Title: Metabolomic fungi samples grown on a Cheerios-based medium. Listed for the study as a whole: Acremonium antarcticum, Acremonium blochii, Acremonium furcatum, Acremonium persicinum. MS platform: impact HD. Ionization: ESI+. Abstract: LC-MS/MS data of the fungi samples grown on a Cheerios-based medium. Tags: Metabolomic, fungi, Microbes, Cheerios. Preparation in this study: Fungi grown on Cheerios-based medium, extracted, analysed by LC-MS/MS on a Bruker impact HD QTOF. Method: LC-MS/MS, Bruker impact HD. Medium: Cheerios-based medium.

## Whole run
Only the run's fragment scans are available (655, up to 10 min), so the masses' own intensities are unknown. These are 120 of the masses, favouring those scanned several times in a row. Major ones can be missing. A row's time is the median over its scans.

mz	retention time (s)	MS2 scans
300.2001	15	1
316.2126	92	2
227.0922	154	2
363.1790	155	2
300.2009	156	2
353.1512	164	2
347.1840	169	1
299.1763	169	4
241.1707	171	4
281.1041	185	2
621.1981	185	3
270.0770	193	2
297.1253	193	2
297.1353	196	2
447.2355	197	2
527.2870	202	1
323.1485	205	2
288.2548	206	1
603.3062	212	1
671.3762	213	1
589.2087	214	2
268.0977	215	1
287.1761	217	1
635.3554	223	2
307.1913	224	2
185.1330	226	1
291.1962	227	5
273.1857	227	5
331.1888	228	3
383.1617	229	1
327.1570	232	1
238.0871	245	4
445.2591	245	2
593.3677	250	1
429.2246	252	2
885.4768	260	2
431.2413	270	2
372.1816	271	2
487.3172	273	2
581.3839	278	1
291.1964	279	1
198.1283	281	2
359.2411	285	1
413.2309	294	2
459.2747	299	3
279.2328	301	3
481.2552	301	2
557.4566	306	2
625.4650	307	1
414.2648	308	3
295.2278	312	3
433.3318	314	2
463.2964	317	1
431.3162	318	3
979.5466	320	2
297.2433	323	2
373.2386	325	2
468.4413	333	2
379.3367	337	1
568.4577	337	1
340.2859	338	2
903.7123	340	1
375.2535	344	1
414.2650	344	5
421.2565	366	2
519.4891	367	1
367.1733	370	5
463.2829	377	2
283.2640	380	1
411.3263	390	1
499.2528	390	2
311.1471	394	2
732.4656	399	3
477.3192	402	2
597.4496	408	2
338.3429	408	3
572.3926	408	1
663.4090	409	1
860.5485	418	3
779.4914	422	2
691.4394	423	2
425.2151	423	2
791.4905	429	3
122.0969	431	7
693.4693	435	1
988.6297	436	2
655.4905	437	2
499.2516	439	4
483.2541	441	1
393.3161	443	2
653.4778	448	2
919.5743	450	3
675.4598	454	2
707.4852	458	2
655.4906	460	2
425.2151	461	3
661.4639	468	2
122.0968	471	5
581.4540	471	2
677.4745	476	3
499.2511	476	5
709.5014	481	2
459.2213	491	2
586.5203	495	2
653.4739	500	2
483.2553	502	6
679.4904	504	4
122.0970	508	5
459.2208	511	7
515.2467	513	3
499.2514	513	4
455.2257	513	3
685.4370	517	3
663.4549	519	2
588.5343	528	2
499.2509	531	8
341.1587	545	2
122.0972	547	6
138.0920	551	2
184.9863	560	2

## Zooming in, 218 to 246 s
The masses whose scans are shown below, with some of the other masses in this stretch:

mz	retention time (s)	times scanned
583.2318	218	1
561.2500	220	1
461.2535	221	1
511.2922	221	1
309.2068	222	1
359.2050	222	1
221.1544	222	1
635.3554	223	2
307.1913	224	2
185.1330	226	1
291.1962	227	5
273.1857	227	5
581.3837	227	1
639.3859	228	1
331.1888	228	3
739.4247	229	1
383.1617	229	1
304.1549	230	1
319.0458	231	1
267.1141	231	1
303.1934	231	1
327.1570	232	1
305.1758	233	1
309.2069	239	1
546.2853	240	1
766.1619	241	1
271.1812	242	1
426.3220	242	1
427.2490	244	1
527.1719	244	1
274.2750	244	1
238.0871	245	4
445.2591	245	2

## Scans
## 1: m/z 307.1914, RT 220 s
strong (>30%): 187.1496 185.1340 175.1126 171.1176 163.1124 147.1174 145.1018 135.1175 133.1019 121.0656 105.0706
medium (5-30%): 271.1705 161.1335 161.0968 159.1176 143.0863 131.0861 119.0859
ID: Composition C18H27O4+; not identified further. Estimated probability 0.99.
Peak assignments: 271.1705: C18H23O2+ loss of 2 H2O; 187.1496: C14H19+; 185.1340: C14H17+; 175.1126: C12H15O+; 171.1176: C13H15+; 163.1124: C11H15O+; 161.1335: C12H17+; 161.0968: C11H13O+; 159.1176: C12H15+; 147.1174: C11H15+; 145.1018: C11H13+; 143.0863: C11H11+; 135.1175: C10H15+; 133.1019: C10H13+; 131.0861: C10H11+; 121.0656: C8H9O+; 119.0859: C9H11+; 105.0706: C8H9+

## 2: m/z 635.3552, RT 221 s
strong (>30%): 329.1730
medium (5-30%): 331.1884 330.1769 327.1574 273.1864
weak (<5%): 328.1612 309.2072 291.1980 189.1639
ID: Tentative composition C36H52NaO8+. Estimated probability 0.64.
Peak assignments: 329.1730: C18H26NaO4+; 327.1574: C18H24NaO4+; 273.1864: C18H25O2+

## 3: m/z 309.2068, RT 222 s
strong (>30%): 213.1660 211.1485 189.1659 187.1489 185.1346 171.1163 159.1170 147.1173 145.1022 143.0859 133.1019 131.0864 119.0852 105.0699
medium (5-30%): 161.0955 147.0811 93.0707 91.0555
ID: Composition C18H29O4+; not identified further. Estimated probability 1.00.
Peak assignments: 211.1485: C16H19+; 187.1489: C14H19+; 159.1170: C12H15+; 147.1173: C11H15+; 147.0811: C10H11O+; 145.1022: C11H13+; 143.0859: C11H11+; 133.1019: C10H13+; 131.0864: C10H11+; 119.0852: C9H11+; 105.0699: C8H9+; 93.0707: C7H9+; 91.0555: C7H7+

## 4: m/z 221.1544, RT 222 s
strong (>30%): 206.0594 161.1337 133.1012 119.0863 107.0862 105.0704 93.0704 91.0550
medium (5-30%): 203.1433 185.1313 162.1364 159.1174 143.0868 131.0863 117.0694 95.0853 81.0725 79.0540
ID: Composition C14H21O2+; not identified further. Estimated probability 1.00.
Peak assignments: 203.1433: C14H19O+ loss of H2O; 161.1337: C12H17+ loss of C2H4O2; 159.1174: C12H15+ loss of C2H6O2; 143.0868: C11H11+; 133.1012: C10H13+ loss of C4H8O2; 131.0863: C10H11+ loss of C4H10O2; 119.0863: C9H11+; 107.0862: C8H11+; 105.0704: C8H9+; 95.0853: C7H11+; 93.0704: C7H9+; 91.0550: C7H7+; 79.0540: C6H7+

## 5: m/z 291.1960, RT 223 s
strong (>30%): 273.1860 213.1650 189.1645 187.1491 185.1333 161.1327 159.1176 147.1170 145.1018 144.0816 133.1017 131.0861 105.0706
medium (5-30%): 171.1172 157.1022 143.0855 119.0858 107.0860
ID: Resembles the [M+H]+ spectrum of 4-hydroxy-6-[2-(2-methyl-1,2,4a,5,6,7,8,8a-octahydronaphthalen-1-yl)ethyl]oxan-2-one (CC1C=CC2CCCCC2C1CCC1CC(O)CC(=O)O1, m/z 293.2111); the precursor differs by -H2. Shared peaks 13, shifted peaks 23. Formula C18H26O3, [M+H]+. Suggests two fewer hydrogens (one more ring or double bond). The formula is firmer than the structure.
Peak assignments: 273.1860: C18H25O2+ loss of H2O; 213.1650: C16H21+ loss of C2H6O3; 189.1645: C14H21+; 187.1491: C14H19+; 185.1333: C14H17+; 171.1172: C13H15+; 161.1327: C12H17+; 159.1176: C12H15+; 157.1022: C12H13+; 147.1170: C11H15+; 145.1018: C11H13+; 143.0855: C11H11+; 133.1017: C10H13+; 131.0861: C10H11+; 119.0858: C9H11+; 107.0860: C8H11+; 105.0706: C8H9+

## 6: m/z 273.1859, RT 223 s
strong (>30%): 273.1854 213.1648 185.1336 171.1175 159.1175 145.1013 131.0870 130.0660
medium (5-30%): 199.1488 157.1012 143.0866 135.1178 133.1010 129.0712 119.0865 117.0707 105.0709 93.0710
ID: Elutes with scan 5, and together they fit one molecule, C18H26O3, as [M+H]+ there and [M+H-H2O]+ here. So this ion is probably C18H25O2+.
Peak assignments: 273.1854: precursor; 213.1648: C16H21+ loss of C2H4O2; 199.1488: C15H19+ loss of C3H6O2; 185.1336: C14H17+ loss of C4H8O2; 171.1175: C13H15+; 159.1175: C12H15+; 157.1012: C12H13+; 145.1013: C11H13+; 143.0866: C11H11+; 135.1178: C10H15+; 133.1010: C10H13+; 131.0870: C10H11+; 129.0712: C10H9+; 119.0865: C9H11+; 117.0707: C9H9+; 105.0709: C8H9+; 93.0710: C7H9+

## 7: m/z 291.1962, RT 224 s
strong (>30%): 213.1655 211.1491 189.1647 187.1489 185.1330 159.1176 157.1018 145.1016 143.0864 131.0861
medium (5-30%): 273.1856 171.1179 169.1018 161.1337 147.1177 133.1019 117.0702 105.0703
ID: Level 3: related to the [M+H]+ ion of Compactin diol lactone, CC1C=CC2=CCCC(O)C2C1CCC1CC(O)CC(=O)O1, with -O (-15.9949 Da). 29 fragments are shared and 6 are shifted. Formula C18H26O3, [M+H]+. Likely change: one oxygen fewer (a deoxy form). The formula is firmer than the structure.
Peak assignments: 273.1856: C18H25O2+ loss of H2O; 213.1655: C16H21+ loss of C2H6O3; 211.1491: C16H19+; 187.1489: C14H19+; 185.1330: C14H17+; 171.1179: C13H15+; 161.1337: C12H17+; 159.1176: C12H15+; 157.1018: C12H13+; 147.1177: C11H15+; 145.1016: C11H13+; 143.0864: C11H11+; 133.1019: C10H13+; 131.0861: C10H11+; 105.0703: C8H9+

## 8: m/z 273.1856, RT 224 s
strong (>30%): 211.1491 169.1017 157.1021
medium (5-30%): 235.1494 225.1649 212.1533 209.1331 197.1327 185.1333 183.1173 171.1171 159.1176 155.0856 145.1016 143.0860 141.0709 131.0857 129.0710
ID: Comes out with scan 5, and together they fit one molecule, C18H26O3, as [M+H]+ there and [M+H-H2O]+ here. That would make the ion C18H25O2+.
Peak assignments: 225.1649: C17H21+ loss of CH4O2; 211.1491: C16H19+ loss of C2H6O2; 209.1331: C16H17+; 197.1327: C15H17+ loss of C3H8O2; 185.1333: C14H17+ loss of C4H8O2; 183.1173: C14H15+ loss of C4H10O2; 171.1171: C13H15+; 169.1017: C13H13+; 159.1176: C12H15+; 157.1021: C12H13+; 155.0856: C12H11+; 145.1016: C11H13+; 143.0860: C11H11+; 141.0709: C11H9+; 131.0857: C10H11+; 129.0710: C10H9+

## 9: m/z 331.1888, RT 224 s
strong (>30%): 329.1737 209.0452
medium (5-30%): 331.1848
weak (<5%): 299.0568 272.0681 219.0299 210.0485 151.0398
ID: Tentative composition C18H28NaO4+.

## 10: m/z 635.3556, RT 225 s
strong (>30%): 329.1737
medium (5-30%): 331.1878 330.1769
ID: Tentative composition C36H52NaO8+. Estimated probability 0.64.
Peak assignments: 329.1737: C18H26NaO4+

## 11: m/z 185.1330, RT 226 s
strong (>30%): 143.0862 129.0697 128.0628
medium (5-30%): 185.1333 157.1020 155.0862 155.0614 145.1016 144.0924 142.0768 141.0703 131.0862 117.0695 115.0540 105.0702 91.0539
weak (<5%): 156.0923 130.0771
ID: Composition C14H17+; not identified further. Estimated probability 1.00.
Peak assignments: 185.1333: precursor; 157.1020: C12H13+ loss of C2H4; 155.0862: C12H11+ loss of C2H6; 145.1016: C11H13+ loss of C3H4; 143.0862: C11H11+ loss of C3H6; 141.0703: C11H9+ loss of C3H8; 131.0862: C10H11+ loss of C4H6; 129.0697: C10H9+ loss of C4H8; 128.0628: C10H8+•; 117.0695: C9H9+ loss of C5H8; 115.0540: C9H7+ loss of C5H10; 105.0702: C8H9+ loss of C6H8; 91.0539: C7H7+ loss of C7H10

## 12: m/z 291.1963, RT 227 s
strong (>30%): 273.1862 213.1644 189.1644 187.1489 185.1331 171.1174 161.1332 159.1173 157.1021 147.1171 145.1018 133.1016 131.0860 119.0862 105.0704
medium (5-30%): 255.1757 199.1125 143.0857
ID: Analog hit: 4-hydroxy-6-[2-(2-methyl-1,2,4a,5,6,7,8,8a-octahydronaphthalen-1-yl)ethyl]oxan-2-one | CC1C=CC2CCCCC2C1CCC1CC(O)CC(=O)O1 | [M+H]+ | delta -2.0157 | -H2. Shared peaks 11, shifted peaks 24. Ion C18H27O3+, neutral C18H26O3. Likely change: two fewer hydrogens (one more ring or double bond). Treat the relationship as a lead only.
Peak assignments: 273.1862: C18H25O2+ loss of H2O; 255.1757: C18H23O+ loss of 2 H2O; 213.1644: C16H21+ loss of C2H6O3; 189.1644: C14H21+; 187.1489: C14H19+; 185.1331: C14H17+; 171.1174: C13H15+; 161.1332: C12H17+; 159.1173: C12H15+; 157.1021: C12H13+; 147.1171: C11H15+; 145.1018: C11H13+; 143.0857: C11H11+; 133.1016: C10H13+; 131.0860: C10H11+; 119.0862: C9H11+; 105.0704: C8H9+

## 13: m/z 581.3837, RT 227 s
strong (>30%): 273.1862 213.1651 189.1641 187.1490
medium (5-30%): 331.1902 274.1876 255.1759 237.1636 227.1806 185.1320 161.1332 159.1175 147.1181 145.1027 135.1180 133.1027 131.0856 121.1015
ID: Comes out with scan 5, and the two masses fit one molecule, C18H26O3, as [M+H]+ there and [2M+H]+ here. From this scan alone: By mass alone: 161.1332 C12H17+, 159.1175 C12H15+, 147.1181 C11H15+, 135.1180 C10H15+, 131.0856 C10H11+, 121.1015 C9H13+.

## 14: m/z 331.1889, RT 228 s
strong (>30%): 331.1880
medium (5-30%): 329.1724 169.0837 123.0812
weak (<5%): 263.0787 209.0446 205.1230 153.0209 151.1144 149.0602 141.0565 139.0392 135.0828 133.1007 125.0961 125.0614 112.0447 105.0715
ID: Tentative composition C18H28NaO4+.

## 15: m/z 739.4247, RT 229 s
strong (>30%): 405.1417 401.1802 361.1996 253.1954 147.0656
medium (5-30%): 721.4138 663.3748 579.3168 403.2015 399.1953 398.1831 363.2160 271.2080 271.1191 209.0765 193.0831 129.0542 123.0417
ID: Precursor loses H2O to 721.4138.

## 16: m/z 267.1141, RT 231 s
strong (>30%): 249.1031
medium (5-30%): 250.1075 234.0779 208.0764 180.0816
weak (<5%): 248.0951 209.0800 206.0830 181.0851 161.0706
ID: Likely formula C16H14N2O2 ([M+H]+, ion C16H15N2O2+). Estimated probability 0.99.
Peak assignments: 249.1031: C16H13N2O+ loss of H2O; 208.0764: C14H10NO+ loss of C2H5NO; 180.0816: C13H10N+ loss of C3H5NO2

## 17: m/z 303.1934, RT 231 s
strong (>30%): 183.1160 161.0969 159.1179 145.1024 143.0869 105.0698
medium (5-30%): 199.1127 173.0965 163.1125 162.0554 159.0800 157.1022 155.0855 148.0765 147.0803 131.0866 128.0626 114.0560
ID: By mass alone: 163.1125 C11H15O+, 114.0560 C5H8NO2+.

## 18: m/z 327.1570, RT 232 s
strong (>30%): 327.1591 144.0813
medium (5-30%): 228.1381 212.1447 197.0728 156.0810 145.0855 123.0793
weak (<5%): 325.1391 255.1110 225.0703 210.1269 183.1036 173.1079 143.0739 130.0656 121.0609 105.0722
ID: Composition C18H24NaO4+; not identified further. This ion alone may not settle the call. Much of the strong signal is not assigned to this ion.

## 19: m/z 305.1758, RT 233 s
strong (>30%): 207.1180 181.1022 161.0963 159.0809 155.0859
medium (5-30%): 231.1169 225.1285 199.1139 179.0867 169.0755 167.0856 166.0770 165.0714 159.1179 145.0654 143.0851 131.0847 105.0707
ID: Composition C18H25O4+; not identified further. Estimated probability 0.97.
Peak assignments: 225.1285: C16H17O+; 207.1180: C16H15+; 167.0856: C13H11+; 165.0714: C13H9+; 161.0963: C11H13O+; 159.1179: C12H15+; 159.0809: C11H11O+; 155.0859: C12H11+; 145.0654: C10H9O+; 105.0707: C8H9+

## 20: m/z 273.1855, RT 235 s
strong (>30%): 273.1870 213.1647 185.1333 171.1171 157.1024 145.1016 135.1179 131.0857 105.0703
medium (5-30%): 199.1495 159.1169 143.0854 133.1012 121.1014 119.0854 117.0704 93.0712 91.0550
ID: This mass peaks at the same time as that of scan 5, and together they fit one molecule, C18H26O3, as [M+H]+ there and [M+H-H2O]+ here. The ion is then C18H25O2+.
Peak assignments: 273.1870: precursor; 213.1647: C16H21+ loss of C2H4O2; 199.1495: C15H19+ loss of C3H6O2; 185.1333: C14H17+ loss of C4H8O2; 171.1171: C13H15+; 159.1169: C12H15+; 157.1024: C12H13+; 145.1016: C11H13+; 143.0854: C11H11+; 135.1179: C10H15+; 133.1012: C10H13+; 131.0857: C10H11+; 121.1014: C9H13+; 119.0854: C9H11+; 117.0704: C9H9+; 105.0703: C8H9+; 93.0712: C7H9+; 91.0550: C7H7+

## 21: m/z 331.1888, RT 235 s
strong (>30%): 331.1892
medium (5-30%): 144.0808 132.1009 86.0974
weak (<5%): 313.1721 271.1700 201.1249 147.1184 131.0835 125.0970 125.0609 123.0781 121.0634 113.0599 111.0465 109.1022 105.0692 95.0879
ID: By mass alone: 125.0970 C8H13O+, 113.0599 C6H9O2+, 109.1022 C8H13+.

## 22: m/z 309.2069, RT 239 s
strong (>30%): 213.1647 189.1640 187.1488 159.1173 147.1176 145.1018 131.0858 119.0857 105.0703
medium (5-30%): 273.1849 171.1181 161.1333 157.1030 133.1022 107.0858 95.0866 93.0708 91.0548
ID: Composition C18H29O4+; not identified further. This scan alone may not settle the call. Estimated probability 0.92.
Peak assignments: 213.1647: C16H21+; 189.1640: C14H21+; 187.1488: C14H19+; 161.1333: C12H17+; 159.1173: C12H15+; 147.1176: C11H15+; 145.1018: C11H13+; 133.1022: C10H13+; 131.0858: C10H11+; 119.0857: C9H11+; 107.0858: C8H11+; 105.0703: C8H9+; 95.0866: C7H11+; 93.0708: C7H9+; 91.0548: C7H7+

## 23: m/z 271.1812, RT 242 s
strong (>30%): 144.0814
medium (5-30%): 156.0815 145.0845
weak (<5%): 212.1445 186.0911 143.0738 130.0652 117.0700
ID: Likely formula C17H22N2O ([M+H]+, ion C17H23N2O+). Estimated probability 0.95.
Peak assignments: 156.0815: C11H10N+; 144.0814: C10H10N+
Possible structures for C17H22N2O [M+H]+ (probability): N-[2-[2-(3-methylbut-2-enyl)-1H-indol-3-yl]ethyl]acetamide, CC(=O)NCCc1c(CC=C(C)C)[nH]c2ccccc12 (0.17); Brocaeloid C, C=CC(C)(C)c1[nH]c2ccccc2c1CCNC(C)=O (0.05); something else (0.78)

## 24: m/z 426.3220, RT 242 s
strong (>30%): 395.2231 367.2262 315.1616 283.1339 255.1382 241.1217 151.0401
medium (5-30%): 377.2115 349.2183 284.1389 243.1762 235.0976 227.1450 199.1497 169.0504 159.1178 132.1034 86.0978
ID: By mass alone: 169.0504 C8H9O4+, 159.1178 C12H15+.

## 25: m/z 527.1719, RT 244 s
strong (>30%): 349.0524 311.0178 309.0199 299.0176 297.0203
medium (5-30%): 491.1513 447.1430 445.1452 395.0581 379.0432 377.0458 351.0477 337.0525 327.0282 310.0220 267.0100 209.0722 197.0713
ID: Precursor loses 2 H2O to 491.1513.

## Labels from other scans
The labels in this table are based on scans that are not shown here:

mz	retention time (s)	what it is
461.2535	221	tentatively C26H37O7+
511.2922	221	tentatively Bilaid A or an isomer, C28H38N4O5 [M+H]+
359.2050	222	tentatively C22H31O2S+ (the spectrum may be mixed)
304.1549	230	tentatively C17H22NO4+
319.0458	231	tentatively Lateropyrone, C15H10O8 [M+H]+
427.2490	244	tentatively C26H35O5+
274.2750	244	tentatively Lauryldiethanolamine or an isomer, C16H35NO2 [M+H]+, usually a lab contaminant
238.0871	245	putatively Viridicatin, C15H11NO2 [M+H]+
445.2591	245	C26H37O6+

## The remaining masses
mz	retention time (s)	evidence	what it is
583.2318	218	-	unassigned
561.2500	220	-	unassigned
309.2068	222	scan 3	C18H29O4+
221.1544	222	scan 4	C14H21O2+
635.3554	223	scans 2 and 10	tentatively C36H52NaO8+
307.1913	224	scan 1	C18H27O4+
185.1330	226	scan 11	C14H17+
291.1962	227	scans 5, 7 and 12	probably C18H26O3 [M+H]+
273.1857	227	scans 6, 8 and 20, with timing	probably [M+H-H2O]+ of the molecule that gives 291.1962 (C18H26O3)
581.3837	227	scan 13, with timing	probably [2M+H]+ of the molecule that gives 291.1962 (C18H26O3)
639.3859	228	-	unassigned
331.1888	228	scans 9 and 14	tentatively C18H28NaO4+
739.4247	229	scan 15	unassigned
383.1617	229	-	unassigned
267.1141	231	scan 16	probably C16H14N2O2 [M+H]+
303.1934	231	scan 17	unassigned
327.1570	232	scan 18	probably C18H24NaO4+ (the spectrum may be mixed)
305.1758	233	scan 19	C18H25O4+
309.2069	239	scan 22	probably C18H29O4+
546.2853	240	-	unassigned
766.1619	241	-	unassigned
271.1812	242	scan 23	probably C17H22N2O [M+H]+
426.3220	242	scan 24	unassigned
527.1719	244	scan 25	unassigned

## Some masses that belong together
- At 227 s, 3 masses probably come from one molecule, C18H26O3: 291.1962 [M+H]+, 273.1857 [M+H-H2O]+ and 581.3837 [2M+H]+.